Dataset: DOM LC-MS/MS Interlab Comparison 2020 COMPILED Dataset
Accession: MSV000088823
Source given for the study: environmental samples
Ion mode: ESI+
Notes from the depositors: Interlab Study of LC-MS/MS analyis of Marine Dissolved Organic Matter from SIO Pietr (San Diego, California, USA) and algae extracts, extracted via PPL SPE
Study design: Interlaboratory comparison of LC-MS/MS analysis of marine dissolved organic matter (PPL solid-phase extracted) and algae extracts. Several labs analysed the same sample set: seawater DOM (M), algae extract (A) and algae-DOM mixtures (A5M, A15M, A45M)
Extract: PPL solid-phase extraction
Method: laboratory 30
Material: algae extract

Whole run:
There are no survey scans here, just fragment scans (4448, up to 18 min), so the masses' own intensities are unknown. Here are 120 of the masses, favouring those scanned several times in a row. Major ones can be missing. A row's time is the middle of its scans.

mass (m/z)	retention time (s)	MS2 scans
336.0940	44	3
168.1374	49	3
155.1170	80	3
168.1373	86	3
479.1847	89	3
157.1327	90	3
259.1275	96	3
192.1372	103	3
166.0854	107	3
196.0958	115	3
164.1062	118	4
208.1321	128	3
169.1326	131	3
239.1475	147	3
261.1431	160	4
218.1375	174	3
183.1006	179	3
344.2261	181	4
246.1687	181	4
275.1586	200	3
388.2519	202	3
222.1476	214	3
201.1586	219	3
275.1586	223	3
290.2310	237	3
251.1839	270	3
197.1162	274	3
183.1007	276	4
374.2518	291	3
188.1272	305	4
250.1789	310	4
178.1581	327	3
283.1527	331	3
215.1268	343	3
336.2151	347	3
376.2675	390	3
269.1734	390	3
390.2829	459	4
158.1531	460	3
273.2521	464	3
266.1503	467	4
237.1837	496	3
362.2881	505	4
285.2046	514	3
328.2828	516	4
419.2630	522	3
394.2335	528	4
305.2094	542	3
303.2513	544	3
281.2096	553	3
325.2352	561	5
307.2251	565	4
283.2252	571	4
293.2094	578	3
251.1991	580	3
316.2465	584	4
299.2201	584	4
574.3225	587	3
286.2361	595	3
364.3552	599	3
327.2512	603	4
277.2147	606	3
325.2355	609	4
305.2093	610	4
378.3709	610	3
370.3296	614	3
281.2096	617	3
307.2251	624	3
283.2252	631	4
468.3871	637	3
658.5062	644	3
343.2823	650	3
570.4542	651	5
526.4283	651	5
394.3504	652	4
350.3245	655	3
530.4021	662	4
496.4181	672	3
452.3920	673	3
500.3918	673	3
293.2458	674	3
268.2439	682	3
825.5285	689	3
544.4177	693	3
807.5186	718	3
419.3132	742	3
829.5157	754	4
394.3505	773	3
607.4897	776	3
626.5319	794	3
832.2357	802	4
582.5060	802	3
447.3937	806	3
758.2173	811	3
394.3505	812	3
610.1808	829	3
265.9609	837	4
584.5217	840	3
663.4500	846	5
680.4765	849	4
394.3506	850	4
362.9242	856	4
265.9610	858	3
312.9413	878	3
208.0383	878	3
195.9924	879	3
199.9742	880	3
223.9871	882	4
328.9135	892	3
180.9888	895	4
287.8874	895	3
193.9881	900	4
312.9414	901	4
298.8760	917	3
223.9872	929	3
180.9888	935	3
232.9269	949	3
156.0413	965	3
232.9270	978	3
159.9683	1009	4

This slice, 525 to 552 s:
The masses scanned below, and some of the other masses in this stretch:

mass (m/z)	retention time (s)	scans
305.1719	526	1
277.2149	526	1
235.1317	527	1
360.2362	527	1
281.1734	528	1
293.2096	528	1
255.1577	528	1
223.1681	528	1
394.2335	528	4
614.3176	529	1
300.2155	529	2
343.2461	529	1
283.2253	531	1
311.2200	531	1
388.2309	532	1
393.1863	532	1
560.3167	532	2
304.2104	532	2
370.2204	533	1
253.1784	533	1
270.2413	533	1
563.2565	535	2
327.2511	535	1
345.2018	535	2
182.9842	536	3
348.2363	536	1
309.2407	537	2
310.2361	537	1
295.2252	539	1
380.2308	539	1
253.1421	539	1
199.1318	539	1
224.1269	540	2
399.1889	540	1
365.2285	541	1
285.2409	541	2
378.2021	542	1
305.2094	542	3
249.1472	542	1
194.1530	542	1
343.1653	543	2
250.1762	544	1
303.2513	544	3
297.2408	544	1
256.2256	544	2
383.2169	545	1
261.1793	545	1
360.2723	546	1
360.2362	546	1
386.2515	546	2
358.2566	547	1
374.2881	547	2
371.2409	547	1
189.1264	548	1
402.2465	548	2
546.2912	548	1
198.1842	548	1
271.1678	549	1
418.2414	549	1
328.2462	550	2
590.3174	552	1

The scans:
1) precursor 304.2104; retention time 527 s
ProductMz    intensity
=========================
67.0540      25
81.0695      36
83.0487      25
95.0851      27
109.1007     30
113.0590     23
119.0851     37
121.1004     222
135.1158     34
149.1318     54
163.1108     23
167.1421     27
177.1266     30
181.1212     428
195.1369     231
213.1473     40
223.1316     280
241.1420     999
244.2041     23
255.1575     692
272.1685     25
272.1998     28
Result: C15H30NO5+; most likely C15H26O5 as [M+NH4]+. No structure assigned. Confidence 0.75.
Annotated peaks: m/z 255.1575 C14H23O4+ | m/z 241.1420 C13H21O4+ | m/z 223.1316 C13H19O3+ | m/z 195.1369 C12H19O2+ | m/z 149.1318 C11H17+ | m/z 121.1004 C9H13+

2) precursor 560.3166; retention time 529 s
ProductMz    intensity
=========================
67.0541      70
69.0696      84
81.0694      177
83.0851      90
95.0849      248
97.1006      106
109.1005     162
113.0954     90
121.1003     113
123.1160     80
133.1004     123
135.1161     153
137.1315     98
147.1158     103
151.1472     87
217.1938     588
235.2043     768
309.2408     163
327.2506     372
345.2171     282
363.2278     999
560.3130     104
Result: Low-mass fragments fit 151.1472 C11H19+, 147.1158 C11H15+, 137.1315 C10H17+, 135.1161 C10H15+, 133.1004 C10H13+, 123.1160 C9H15+, 121.1003 C9H13+, 113.0954 C7H13O+, 109.1005 C8H13+, 97.1006 C7H13+, 95.0849 C7H11+, 83.0851 C6H11+, 81.0694 C6H9+, 69.0696 C5H9+, 67.0541 C5H7+. Formula candidates: C24H51NO11P+ 0.25; C29H47NNaO8+ 0.21.

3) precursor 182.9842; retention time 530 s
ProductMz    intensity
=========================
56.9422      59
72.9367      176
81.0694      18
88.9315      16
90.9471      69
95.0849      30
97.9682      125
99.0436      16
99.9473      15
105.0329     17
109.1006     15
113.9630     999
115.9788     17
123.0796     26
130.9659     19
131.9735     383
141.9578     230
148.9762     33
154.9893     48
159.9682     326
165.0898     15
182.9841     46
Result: Reads as inorganic or metal-containing ion. Confidence 0.80.

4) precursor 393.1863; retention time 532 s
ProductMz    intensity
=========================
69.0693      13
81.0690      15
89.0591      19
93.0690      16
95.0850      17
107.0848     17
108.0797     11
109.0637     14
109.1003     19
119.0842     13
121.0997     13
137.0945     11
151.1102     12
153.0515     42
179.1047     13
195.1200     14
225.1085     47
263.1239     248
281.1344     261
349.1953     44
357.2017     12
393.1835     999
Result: Low-mass fragments fit 109.1003 C8H13+, 109.0637 C7H9O+, 107.0848 C8H11+, 95.0850 C7H11+, 93.0690 C7H9+, 89.0591 C4H9O2+, 81.0690 C6H9+. Formula candidates: C19H30NaO7+ 0.29.

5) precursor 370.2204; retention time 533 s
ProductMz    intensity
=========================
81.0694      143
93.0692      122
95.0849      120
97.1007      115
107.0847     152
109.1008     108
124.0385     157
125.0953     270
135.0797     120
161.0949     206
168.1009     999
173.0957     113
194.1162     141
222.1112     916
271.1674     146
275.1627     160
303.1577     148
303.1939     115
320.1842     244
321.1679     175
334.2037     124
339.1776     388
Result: Tentative composition C19H32NO6+. Confidence 0.82.
Annotated peaks: m/z 339.1776 C18H27O6+ loss of CH5N | m/z 321.1679 C18H25O5+ | m/z 320.1842 C18H26NO4+ | m/z 303.1577 C18H23O4+ | m/z 275.1627 C17H23O3+ | m/z 271.1674 C18H23O2+ | m/z 222.1112 C12H16NO3+ | m/z 194.1162 C11H16NO2+ | m/z 173.0957 C12H13O+ | m/z 168.1009 C9H14NO2+ | m/z 161.0949 C11H13O+ | m/z 135.0797 C9H11O+ | m/z 125.0953 C8H13O+ | m/z 124.0385 C6H6NO2+ | m/z 109.1008 C8H13+ | m/z 107.0847 C8H11+ | m/z 97.1007 C7H13+ | m/z 95.0849 C7H11+ | m/z 93.0692 C7H9+ | m/z 81.0694 C6H9+

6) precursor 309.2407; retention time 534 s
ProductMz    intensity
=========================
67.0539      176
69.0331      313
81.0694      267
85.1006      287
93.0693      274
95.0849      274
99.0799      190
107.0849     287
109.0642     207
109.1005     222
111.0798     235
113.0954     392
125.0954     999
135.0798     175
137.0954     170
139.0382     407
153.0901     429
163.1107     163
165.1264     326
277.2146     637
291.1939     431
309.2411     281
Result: C19H33O3+; most likely C19H32O3 as [M+H]+. No structure assigned. Confidence 0.83.
Annotated peaks: m/z 309.2411 C19H33O3+ precursor | m/z 277.2146 C18H29O2+ loss of CH4O | m/z 165.1264 C11H17O+ | m/z 163.1107 C11H15O+ | m/z 153.0901 C9H13O2+ | m/z 139.0382 C7H7O3+ | m/z 137.0954 C9H13O+ | m/z 135.0798 C9H11O+ | m/z 125.0954 C8H13O+ | m/z 113.0954 C7H13O+ | m/z 111.0798 C7H11O+ | m/z 109.1005 C8H13+ | m/z 109.0642 C7H9O+ | m/z 107.0849 C8H11+ | m/z 99.0799 C6H11O+ | m/z 95.0849 C7H11+ | m/z 93.0693 C7H9+ | m/z 85.1006 C6H13+ | m/z 81.0694 C6H9+ | m/z 69.0331 C4H5O+ | m/z 67.0539 C5H7+

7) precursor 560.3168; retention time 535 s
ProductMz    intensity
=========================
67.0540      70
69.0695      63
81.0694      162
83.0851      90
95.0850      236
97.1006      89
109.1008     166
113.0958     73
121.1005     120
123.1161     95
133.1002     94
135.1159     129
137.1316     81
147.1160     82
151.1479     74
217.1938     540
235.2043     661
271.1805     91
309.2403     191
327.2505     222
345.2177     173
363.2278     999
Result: Low-mass fragments fit 147.1160 C11H15+, 137.1316 C10H17+, 135.1159 C10H15+, 133.1002 C10H13+, 123.1161 C9H15+, 121.1005 C9H13+, 113.0958 C7H13O+, 109.1008 C8H13+, 97.1006 C7H13+, 95.0850 C7H11+, 83.0851 C6H11+, 81.0694 C6H9+, 69.0695 C5H9+, 67.0540 C5H7+. Formula candidates: C24H51NO11P+ 0.16; C29H47NNaO8+ 0.13.

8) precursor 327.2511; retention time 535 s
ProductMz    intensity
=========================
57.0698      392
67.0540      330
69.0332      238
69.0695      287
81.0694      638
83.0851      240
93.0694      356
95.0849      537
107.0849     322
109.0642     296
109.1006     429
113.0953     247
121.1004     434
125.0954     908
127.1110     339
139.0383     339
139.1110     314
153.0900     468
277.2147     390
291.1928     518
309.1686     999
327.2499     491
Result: C19H35O4+; most likely C19H34O4 as [M+H]+. No structure assigned. Confidence 0.94.
Annotated peaks: m/z 327.2499 C19H35O4+ precursor | m/z 277.2147 C18H29O2+ | m/z 153.0900 C9H13O2+ | m/z 139.1110 C9H15O+ | m/z 139.0383 C7H7O3+ | m/z 127.1110 C8H15O+ | m/z 125.0954 C8H13O+ | m/z 121.1004 C9H13+ | m/z 113.0953 C7H13O+ | m/z 109.1006 C8H13+ | m/z 109.0642 C7H9O+ | m/z 107.0849 C8H11+ | m/z 95.0849 C7H11+ | m/z 93.0694 C7H9+ | m/z 83.0851 C6H11+ | m/z 81.0694 C6H9+ | m/z 69.0695 C5H9+ | m/z 69.0332 C4H5O+ | m/z 67.0540 C5H7+ | m/z 57.0698 C4H9+

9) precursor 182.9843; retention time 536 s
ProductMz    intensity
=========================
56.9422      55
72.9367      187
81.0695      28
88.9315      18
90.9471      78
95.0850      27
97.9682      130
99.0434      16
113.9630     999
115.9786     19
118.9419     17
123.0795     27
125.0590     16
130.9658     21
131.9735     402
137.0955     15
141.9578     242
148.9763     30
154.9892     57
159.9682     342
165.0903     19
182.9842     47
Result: Reads as inorganic or metal-containing ion. Confidence 0.80.

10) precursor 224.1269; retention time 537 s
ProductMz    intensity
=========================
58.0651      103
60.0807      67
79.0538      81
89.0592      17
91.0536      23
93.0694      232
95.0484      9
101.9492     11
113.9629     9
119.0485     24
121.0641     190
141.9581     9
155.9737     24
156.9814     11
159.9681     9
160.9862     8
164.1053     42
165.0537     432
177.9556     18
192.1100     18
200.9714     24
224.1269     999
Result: Ion formula C12H18NO3+; adduct and structure open. Confidence 1.00.
Annotated peaks: m/z 224.1269 C12H18NO3+ precursor | m/z 165.0537 C9H9O3+ loss of C3H9N | m/z 164.1053 C10H14NO+ loss of C2H4O2 | m/z 121.0641 C8H9O+ | m/z 119.0485 C8H7O+ | m/z 93.0694 C7H9+ | m/z 91.0536 C7H7+ | m/z 79.0538 C6H7+ | m/z 60.0807 C3H10N+ | m/z 58.0651 C3H8N+

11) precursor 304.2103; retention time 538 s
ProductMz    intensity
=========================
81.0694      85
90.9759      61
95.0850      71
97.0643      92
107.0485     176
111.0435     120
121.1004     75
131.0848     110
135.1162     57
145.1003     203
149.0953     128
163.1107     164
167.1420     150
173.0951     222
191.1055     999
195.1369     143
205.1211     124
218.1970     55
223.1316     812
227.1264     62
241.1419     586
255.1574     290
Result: C15H30NO5+; most likely C15H26O5 as [M+NH4]+. No structure assigned. Confidence 0.97.
Annotated peaks: m/z 255.1574 C14H23O4+ | m/z 241.1419 C13H21O4+ | m/z 227.1264 C12H19O4+ | m/z 223.1316 C13H19O3+ | m/z 205.1211 C13H17O2+ | m/z 195.1369 C12H19O2+ | m/z 191.1055 C12H15O2+ | m/z 173.0951 C12H13O+ | m/z 167.1420 C11H19O+ | m/z 163.1107 C11H15O+ | m/z 149.0953 C10H13O+ | m/z 145.1003 C11H13+ | m/z 135.1162 C10H15+ | m/z 131.0848 C10H11+ | m/z 121.1004 C9H13+ | m/z 111.0435 C6H7O2+ | m/z 107.0485 C7H7O+ | m/z 97.0643 C6H9O+ | m/z 95.0850 C7H11+ | m/z 81.0694 C6H9+

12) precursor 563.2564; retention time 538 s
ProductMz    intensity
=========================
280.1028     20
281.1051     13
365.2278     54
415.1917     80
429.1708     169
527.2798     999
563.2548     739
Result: Neutral losses: HCl to 527.2798.

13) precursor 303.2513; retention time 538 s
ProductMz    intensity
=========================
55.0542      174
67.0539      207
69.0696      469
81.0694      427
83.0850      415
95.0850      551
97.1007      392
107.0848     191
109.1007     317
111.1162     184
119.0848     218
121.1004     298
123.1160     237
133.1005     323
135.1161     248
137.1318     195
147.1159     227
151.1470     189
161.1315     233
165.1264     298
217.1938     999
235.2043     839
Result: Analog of Nephrosteranic acid (CCCCCCCCCCCC1OC(=O)C(C)C1C(=O)O); mass difference +4.0313, +H4. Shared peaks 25, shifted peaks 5. Ion C17H35O4+, neutral C17H34O4. The scaffold is a hypothesis.
Annotated peaks: m/z 235.2043 C16H27O+ | m/z 217.1938 C16H25+ | m/z 161.1315 C12H17+ | m/z 151.1470 C11H19+ | m/z 147.1159 C11H15+ | m/z 137.1318 C10H17+ | m/z 135.1161 C10H15+ | m/z 133.1005 C10H13+ | m/z 123.1160 C9H15+ | m/z 121.1004 C9H13+ | m/z 119.0848 C9H11+ | m/z 111.1162 C8H15+ | m/z 109.1007 C8H13+ | m/z 107.0848 C8H11+ | m/z 97.1007 C7H13+ | m/z 95.0850 C7H11+ | m/z 83.0850 C6H11+ | m/z 81.0694 C6H9+ | m/z 69.0696 C5H9+ | m/z 67.0539 C5H7+ | m/z 55.0542 C4H7+

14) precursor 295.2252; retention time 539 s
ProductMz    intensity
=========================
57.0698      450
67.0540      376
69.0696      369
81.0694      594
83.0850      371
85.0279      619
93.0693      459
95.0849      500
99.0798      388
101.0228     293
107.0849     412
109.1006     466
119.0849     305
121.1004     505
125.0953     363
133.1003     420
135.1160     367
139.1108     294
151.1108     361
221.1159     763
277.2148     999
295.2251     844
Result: Ion formula C18H31O3+; adduct and structure open. A better scan would help confirm this. Confidence 0.98.
Annotated peaks: m/z 295.2251 C18H31O3+ precursor | m/z 277.2148 C18H29O2+ loss of H2O | m/z 151.1108 C10H15O+ | m/z 139.1108 C9H15O+ | m/z 135.1160 C10H15+ | m/z 133.1003 C10H13+ | m/z 125.0953 C8H13O+ | m/z 121.1004 C9H13+ | m/z 119.0849 C9H11+ | m/z 109.1006 C8H13+ | m/z 107.0849 C8H11+ | m/z 101.0228 C4H5O3+ | m/z 99.0798 C6H11O+ | m/z 95.0849 C7H11+ | m/z 93.0693 C7H9+ | m/z 85.0279 C4H5O2+ | m/z 83.0850 C6H11+ | m/z 81.0694 C6H9+ | m/z 69.0696 C5H9+ | m/z 67.0540 C5H7+ | m/z 57.0698 C4H9+

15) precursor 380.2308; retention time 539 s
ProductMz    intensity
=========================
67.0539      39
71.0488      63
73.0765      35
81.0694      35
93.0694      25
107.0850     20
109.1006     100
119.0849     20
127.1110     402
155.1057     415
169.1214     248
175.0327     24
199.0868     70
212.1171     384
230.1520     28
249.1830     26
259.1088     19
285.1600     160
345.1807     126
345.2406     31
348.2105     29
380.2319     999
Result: Low-mass fragments fit 169.1214 C10H17O2+, 155.1057 C9H15O2+, 127.1110 C8H15O+, 109.1006 C8H13+, 93.0694 C7H9+, 81.0694 C6H9+, 71.0488 C4H7O+, 67.0539 C5H7+. Formula candidates: C23H30N3O2+ 0.19.

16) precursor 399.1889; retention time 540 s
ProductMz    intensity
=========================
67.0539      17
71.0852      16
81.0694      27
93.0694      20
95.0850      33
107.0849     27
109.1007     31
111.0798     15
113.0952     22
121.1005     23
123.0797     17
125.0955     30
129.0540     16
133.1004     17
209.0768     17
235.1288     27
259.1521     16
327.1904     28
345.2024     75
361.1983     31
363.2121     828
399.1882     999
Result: C19H33ClNaO5+; most likely C19H33ClO5 as [M+Na]+. No structure assigned. Confidence 0.92.
Annotated peaks: m/z 399.1882 C19H33ClNaO5+ precursor | m/z 363.2121 C19H32NaO5+ loss of HCl

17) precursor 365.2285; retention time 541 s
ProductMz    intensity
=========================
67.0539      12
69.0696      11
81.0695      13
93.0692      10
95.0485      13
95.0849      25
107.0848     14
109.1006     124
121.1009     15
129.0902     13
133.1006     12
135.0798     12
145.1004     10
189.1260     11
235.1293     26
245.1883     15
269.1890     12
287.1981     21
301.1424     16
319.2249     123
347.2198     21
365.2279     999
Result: Low-mass fragments fit 145.1004 C11H13+, 135.0798 C9H11O+, 133.1006 C10H13+, 129.0902 C7H13O2+, 121.1009 C9H13+, 109.1006 C8H13+, 107.0848 C8H11+, 95.0849 C7H11+, 95.0485 C6H7O+, 93.0692 C7H9+, 81.0695 C6H9+, 69.0696 C5H9+, 67.0539 C5H7+.

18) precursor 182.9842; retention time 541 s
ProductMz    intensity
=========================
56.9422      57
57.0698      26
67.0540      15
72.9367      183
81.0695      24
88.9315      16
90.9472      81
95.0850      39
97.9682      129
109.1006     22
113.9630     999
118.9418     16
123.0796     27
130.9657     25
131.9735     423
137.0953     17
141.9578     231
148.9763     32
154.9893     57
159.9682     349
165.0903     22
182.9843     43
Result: Reads as inorganic or metal-containing ion. Confidence 0.80.

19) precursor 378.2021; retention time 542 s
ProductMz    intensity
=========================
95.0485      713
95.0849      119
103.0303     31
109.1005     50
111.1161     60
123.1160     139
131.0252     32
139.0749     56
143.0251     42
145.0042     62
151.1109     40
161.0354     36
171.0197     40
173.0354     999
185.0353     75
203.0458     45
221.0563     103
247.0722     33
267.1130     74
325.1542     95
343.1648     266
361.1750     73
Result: Neutral losses: H2O + NH3 to 343.1648. Formula candidates: C17H33NO6P+ 0.58. Assuming C17H33NO6P+: fragment formulas: 361.1750 C17H30O6P+, 343.1648 C17H28O5P+, 325.1542 C17H26O4P+, 267.1130 C14H20O3P+, 221.0563 C8H14O5P+, 203.0458 C8H12O4P+, 185.0353 C8H10O3P+, 173.0354 C7H10O3P+, 151.1109 C10H15O+, 145.0042 C5H6O3P+, 139.0749 C8H11O2+, 123.1160 C9H15+, 111.1161 C8H15+, 109.1005 C8H13+, 95.0849 C7H11+, 95.0485 C6H7O+.

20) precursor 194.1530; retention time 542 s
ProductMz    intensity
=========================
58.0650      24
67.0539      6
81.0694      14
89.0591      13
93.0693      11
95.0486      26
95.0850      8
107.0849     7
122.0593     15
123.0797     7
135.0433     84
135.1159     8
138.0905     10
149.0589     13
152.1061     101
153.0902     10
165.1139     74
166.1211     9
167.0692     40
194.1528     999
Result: C12H20NO+; most likely C12H19NO as [M+H]+. No structure assigned. Confidence 0.83.
Annotated peaks: m/z 194.1528 C12H20NO+ precursor | m/z 166.1211 C10H16NO+ loss of C2H4 | m/z 165.1139 C10H15NO+• | m/z 152.1061 C9H14NO+ loss of C3H6 | m/z 138.0905 C8H12NO+ loss of C4H8 | m/z 135.1159 C10H15+ loss of C2H5NO | m/z 123.0797 C8H11O+ loss of C4H9N | m/z 122.0593 C7H8NO+ loss of C5H12 | m/z 107.0849 C8H11+ loss of C4H9NO | m/z 95.0850 C7H11+ loss of C5H9NO | m/z 95.0486 C6H7O+ loss of C6H13N | m/z 93.0693 C7H9+ | m/z 81.0694 C6H9+ | m/z 67.0539 C5H7+ | m/z 58.0650 C3H8N+

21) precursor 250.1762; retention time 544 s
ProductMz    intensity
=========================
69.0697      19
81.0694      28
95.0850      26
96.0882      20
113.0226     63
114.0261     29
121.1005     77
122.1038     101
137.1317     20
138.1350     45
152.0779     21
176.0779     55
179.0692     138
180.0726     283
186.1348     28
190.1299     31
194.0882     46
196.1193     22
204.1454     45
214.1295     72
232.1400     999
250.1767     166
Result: Ion formula C13H25NNaO2+; adduct and structure open. Another ion of the same compound would help confirm this. Much of the strong signal is not assigned to this ion.

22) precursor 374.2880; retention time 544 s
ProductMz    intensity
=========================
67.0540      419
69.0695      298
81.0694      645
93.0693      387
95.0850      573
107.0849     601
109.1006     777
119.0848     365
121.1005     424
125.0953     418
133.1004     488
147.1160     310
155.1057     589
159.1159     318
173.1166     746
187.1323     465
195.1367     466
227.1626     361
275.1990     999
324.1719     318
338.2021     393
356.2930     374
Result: C20H40NO5+; most likely C20H36O5 as [M+NH4]+. No structure assigned. Confidence 0.81.
Annotated peaks: m/z 275.1990 C18H27O2+ | m/z 227.1626 C13H23O3+ | m/z 195.1367 C12H19O2+ | m/z 187.1323 C10H19O3+ | m/z 173.1166 C9H17O3+ | m/z 159.1159 C12H15+ | m/z 155.1057 C9H15O2+ | m/z 147.1160 C11H15+ | m/z 133.1004 C10H13+ | m/z 125.0953 C8H13O+ | m/z 121.1005 C9H13+ | m/z 119.0848 C9H11+ | m/z 109.1006 C8H13+ | m/z 107.0849 C8H11+ | m/z 95.0850 C7H11+ | m/z 93.0693 C7H9+ | m/z 81.0694 C6H9+ | m/z 69.0695 C5H9+ | m/z 67.0540 C5H7+

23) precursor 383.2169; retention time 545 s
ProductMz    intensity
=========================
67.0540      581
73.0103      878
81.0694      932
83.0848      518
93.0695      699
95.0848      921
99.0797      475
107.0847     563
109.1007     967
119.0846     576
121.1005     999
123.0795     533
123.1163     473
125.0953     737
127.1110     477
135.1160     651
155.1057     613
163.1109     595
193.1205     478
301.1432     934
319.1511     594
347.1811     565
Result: Tentative composition C19H36KO5+. Another ion of the same compound would help confirm this. Confidence 0.59.
Annotated peaks: m/z 193.1205 C12H17O2+ | m/z 163.1109 C11H15O+ | m/z 155.1057 C9H15O2+ | m/z 135.1160 C10H15+ | m/z 127.1110 C8H15O+ | m/z 125.0953 C8H13O+ | m/z 123.1163 C9H15+ | m/z 123.0795 C8H11O+ | m/z 121.1005 C9H13+ | m/z 119.0846 C9H11+ | m/z 109.1007 C8H13+ | m/z 107.0847 C8H11+ | m/z 99.0797 C6H11O+ | m/z 95.0848 C7H11+ | m/z 93.0695 C7H9+ | m/z 83.0848 C6H11+ | m/z 81.0694 C6H9+ | m/z 67.0540 C5H7+

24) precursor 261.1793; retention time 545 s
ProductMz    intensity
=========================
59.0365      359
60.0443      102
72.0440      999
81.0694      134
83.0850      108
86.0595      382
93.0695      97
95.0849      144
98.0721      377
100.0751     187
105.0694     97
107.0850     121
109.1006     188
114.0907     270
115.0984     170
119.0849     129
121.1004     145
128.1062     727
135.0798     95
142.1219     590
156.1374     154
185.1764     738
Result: C12H25N2O4+; most likely C12H24N2O4 as [M+H]+. No structure assigned. Confidence 0.88.
Annotated peaks: m/z 156.1374 C9H18NO+ | m/z 142.1219 C8H16NO+ | m/z 135.0798 C9H11O+ | m/z 128.1062 C7H14NO+ | m/z 121.1004 C9H13+ | m/z 119.0849 C9H11+ | m/z 114.0907 C6H12NO+ | m/z 109.1006 C8H13+ | m/z 107.0850 C8H11+ | m/z 105.0694 C8H9+ | m/z 100.0751 C5H10NO+ | m/z 95.0849 C7H11+ | m/z 93.0695 C7H9+ | m/z 86.0595 C4H8NO+ | m/z 83.0850 C6H11+ | m/z 81.0694 C6H9+ | m/z 72.0440 C3H6NO+ | m/z 60.0443 C2H6NO+

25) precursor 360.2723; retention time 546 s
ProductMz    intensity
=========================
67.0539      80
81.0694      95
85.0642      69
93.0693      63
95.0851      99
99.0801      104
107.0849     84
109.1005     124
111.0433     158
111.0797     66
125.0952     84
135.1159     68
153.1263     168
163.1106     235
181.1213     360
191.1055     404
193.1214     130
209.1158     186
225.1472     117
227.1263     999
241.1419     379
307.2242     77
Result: Tentative composition C19H38NO5+. Another ion of the same compound would help confirm this. Confidence 0.82.
Annotated peaks: m/z 307.2242 C19H31O3+ loss of 2 H2O + NH3 | m/z 193.1214 C12H17O2+ | m/z 191.1055 C12H15O2+ | m/z 181.1213 C11H17O2+ | m/z 163.1106 C11H15O+ | m/z 153.1263 C10H17O+ | m/z 135.1159 C10H15+ | m/z 125.0952 C8H13O+ | m/z 111.0797 C7H11O+ | m/z 111.0433 C6H7O2+ | m/z 109.1005 C8H13+ | m/z 107.0849 C8H11+ | m/z 99.0801 C6H11O+ | m/z 95.0851 C7H11+ | m/z 93.0693 C7H9+ | m/z 85.0642 C5H9O+ | m/z 81.0694 C6H9+ | m/z 67.0539 C5H7+

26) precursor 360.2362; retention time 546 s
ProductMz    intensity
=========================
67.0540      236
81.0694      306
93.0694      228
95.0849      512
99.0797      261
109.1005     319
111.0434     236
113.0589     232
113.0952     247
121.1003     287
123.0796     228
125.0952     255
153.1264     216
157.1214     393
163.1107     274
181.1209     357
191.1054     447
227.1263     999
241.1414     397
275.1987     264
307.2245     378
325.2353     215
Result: Tentative composition C18H34NO6+. Confidence 0.79.
Annotated peaks: m/z 241.1414 C13H21O4+ | m/z 227.1263 C12H19O4+ | m/z 191.1054 C12H15O2+ | m/z 181.1209 C11H17O2+ | m/z 163.1107 C11H15O+ | m/z 157.1214 C9H17O2+ | m/z 153.1264 C10H17O+ | m/z 125.0952 C8H13O+ | m/z 123.0796 C8H11O+ | m/z 121.1003 C9H13+ | m/z 113.0952 C7H13O+ | m/z 113.0589 C6H9O2+ | m/z 111.0434 C6H7O2+ | m/z 109.1005 C8H13+ | m/z 99.0797 C6H11O+ | m/z 95.0849 C7H11+ | m/z 93.0694 C7H9+ | m/z 81.0694 C6H9+ | m/z 67.0540 C5H7+

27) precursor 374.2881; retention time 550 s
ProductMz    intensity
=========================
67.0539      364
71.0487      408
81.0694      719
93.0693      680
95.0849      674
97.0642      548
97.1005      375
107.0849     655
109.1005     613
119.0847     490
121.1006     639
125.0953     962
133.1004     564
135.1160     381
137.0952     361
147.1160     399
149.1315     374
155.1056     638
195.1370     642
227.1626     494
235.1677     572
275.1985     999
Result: C20H40NO5+; most likely C20H36O5 as [M+NH4]+. No structure assigned. Confidence 0.84.
Annotated peaks: m/z 275.1985 C18H27O2+ | m/z 227.1626 C13H23O3+ | m/z 195.1370 C12H19O2+ | m/z 155.1056 C9H15O2+ | m/z 149.1315 C11H17+ | m/z 147.1160 C11H15+ | m/z 137.0952 C9H13O+ | m/z 135.1160 C10H15+ | m/z 133.1004 C10H13+ | m/z 125.0953 C8H13O+ | m/z 121.1006 C9H13+ | m/z 119.0847 C9H11+ | m/z 109.1005 C8H13+ | m/z 107.0849 C8H11+ | m/z 97.1005 C7H13+ | m/z 97.0642 C6H9O+ | m/z 95.0849 C7H11+ | m/z 93.0693 C7H9+ | m/z 81.0694 C6H9+ | m/z 71.0487 C4H7O+ | m/z 67.0539 C5H7+

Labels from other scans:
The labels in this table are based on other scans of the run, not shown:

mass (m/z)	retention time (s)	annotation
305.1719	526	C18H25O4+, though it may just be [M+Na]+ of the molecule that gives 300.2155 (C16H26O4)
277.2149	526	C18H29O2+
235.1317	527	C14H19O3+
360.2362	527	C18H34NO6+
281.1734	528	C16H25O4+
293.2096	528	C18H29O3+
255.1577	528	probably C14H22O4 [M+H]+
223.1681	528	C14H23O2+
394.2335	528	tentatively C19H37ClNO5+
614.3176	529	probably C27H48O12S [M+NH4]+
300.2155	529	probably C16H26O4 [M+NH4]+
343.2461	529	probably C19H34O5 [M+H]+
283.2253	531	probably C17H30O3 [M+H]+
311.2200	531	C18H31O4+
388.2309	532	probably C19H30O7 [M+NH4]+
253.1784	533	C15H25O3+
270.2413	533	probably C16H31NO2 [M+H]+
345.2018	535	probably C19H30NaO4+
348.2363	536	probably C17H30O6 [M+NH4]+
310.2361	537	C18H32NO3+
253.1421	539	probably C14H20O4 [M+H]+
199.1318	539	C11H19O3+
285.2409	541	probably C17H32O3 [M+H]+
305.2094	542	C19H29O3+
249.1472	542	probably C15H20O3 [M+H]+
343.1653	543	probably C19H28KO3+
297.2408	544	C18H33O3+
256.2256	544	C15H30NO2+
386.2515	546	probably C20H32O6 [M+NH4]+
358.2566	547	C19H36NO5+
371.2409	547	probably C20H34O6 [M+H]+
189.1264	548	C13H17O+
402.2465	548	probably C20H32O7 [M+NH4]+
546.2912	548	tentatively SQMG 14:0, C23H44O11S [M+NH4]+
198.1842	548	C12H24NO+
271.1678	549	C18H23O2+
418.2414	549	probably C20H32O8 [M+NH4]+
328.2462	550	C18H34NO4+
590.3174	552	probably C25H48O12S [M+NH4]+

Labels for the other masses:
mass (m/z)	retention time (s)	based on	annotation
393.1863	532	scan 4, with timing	probably [M+Na]+ of the molecule that gives 388.2309 (C19H30O7)
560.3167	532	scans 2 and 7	unlabelled
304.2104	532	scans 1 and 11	probably C15H26O5 [M+NH4]+
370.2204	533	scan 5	tentatively C19H32NO6+
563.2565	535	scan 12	unlabelled
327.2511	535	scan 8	probably C19H34O4 [M+H]+
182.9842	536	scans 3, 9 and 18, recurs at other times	probably an inorganic or metal-containing ion (perhaps background, or a peak's tail)
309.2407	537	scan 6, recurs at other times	probably C19H32O3 [M+H]+ (perhaps background, or a peak's tail)
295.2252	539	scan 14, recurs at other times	probably C18H31O3+ (perhaps background, or a peak's tail)
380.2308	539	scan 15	unlabelled
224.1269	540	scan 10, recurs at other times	C12H18NO3+ (perhaps background, or a peak's tail)
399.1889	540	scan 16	probably C19H33ClO5 [M+Na]+
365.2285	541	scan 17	unlabelled
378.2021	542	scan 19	unlabelled
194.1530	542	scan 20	probably C12H19NO [M+H]+
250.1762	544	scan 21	probably C13H25NNaO2+ (the spectrum may be mixed)
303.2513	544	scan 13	C17H35O4+
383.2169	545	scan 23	tentatively C19H36KO5+
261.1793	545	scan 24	probably C12H24N2O4 [M+H]+
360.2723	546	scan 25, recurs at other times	tentatively C19H38NO5+ (perhaps background, or a peak's tail)
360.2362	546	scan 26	tentatively C18H34NO6+
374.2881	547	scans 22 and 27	probably C20H36O5 [M+NH4]+

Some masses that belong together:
- At 532 s, 2 masses probably come from one molecule, C19H30O7: 388.2309 [M+NH4]+ and 393.1863 [M+Na]+.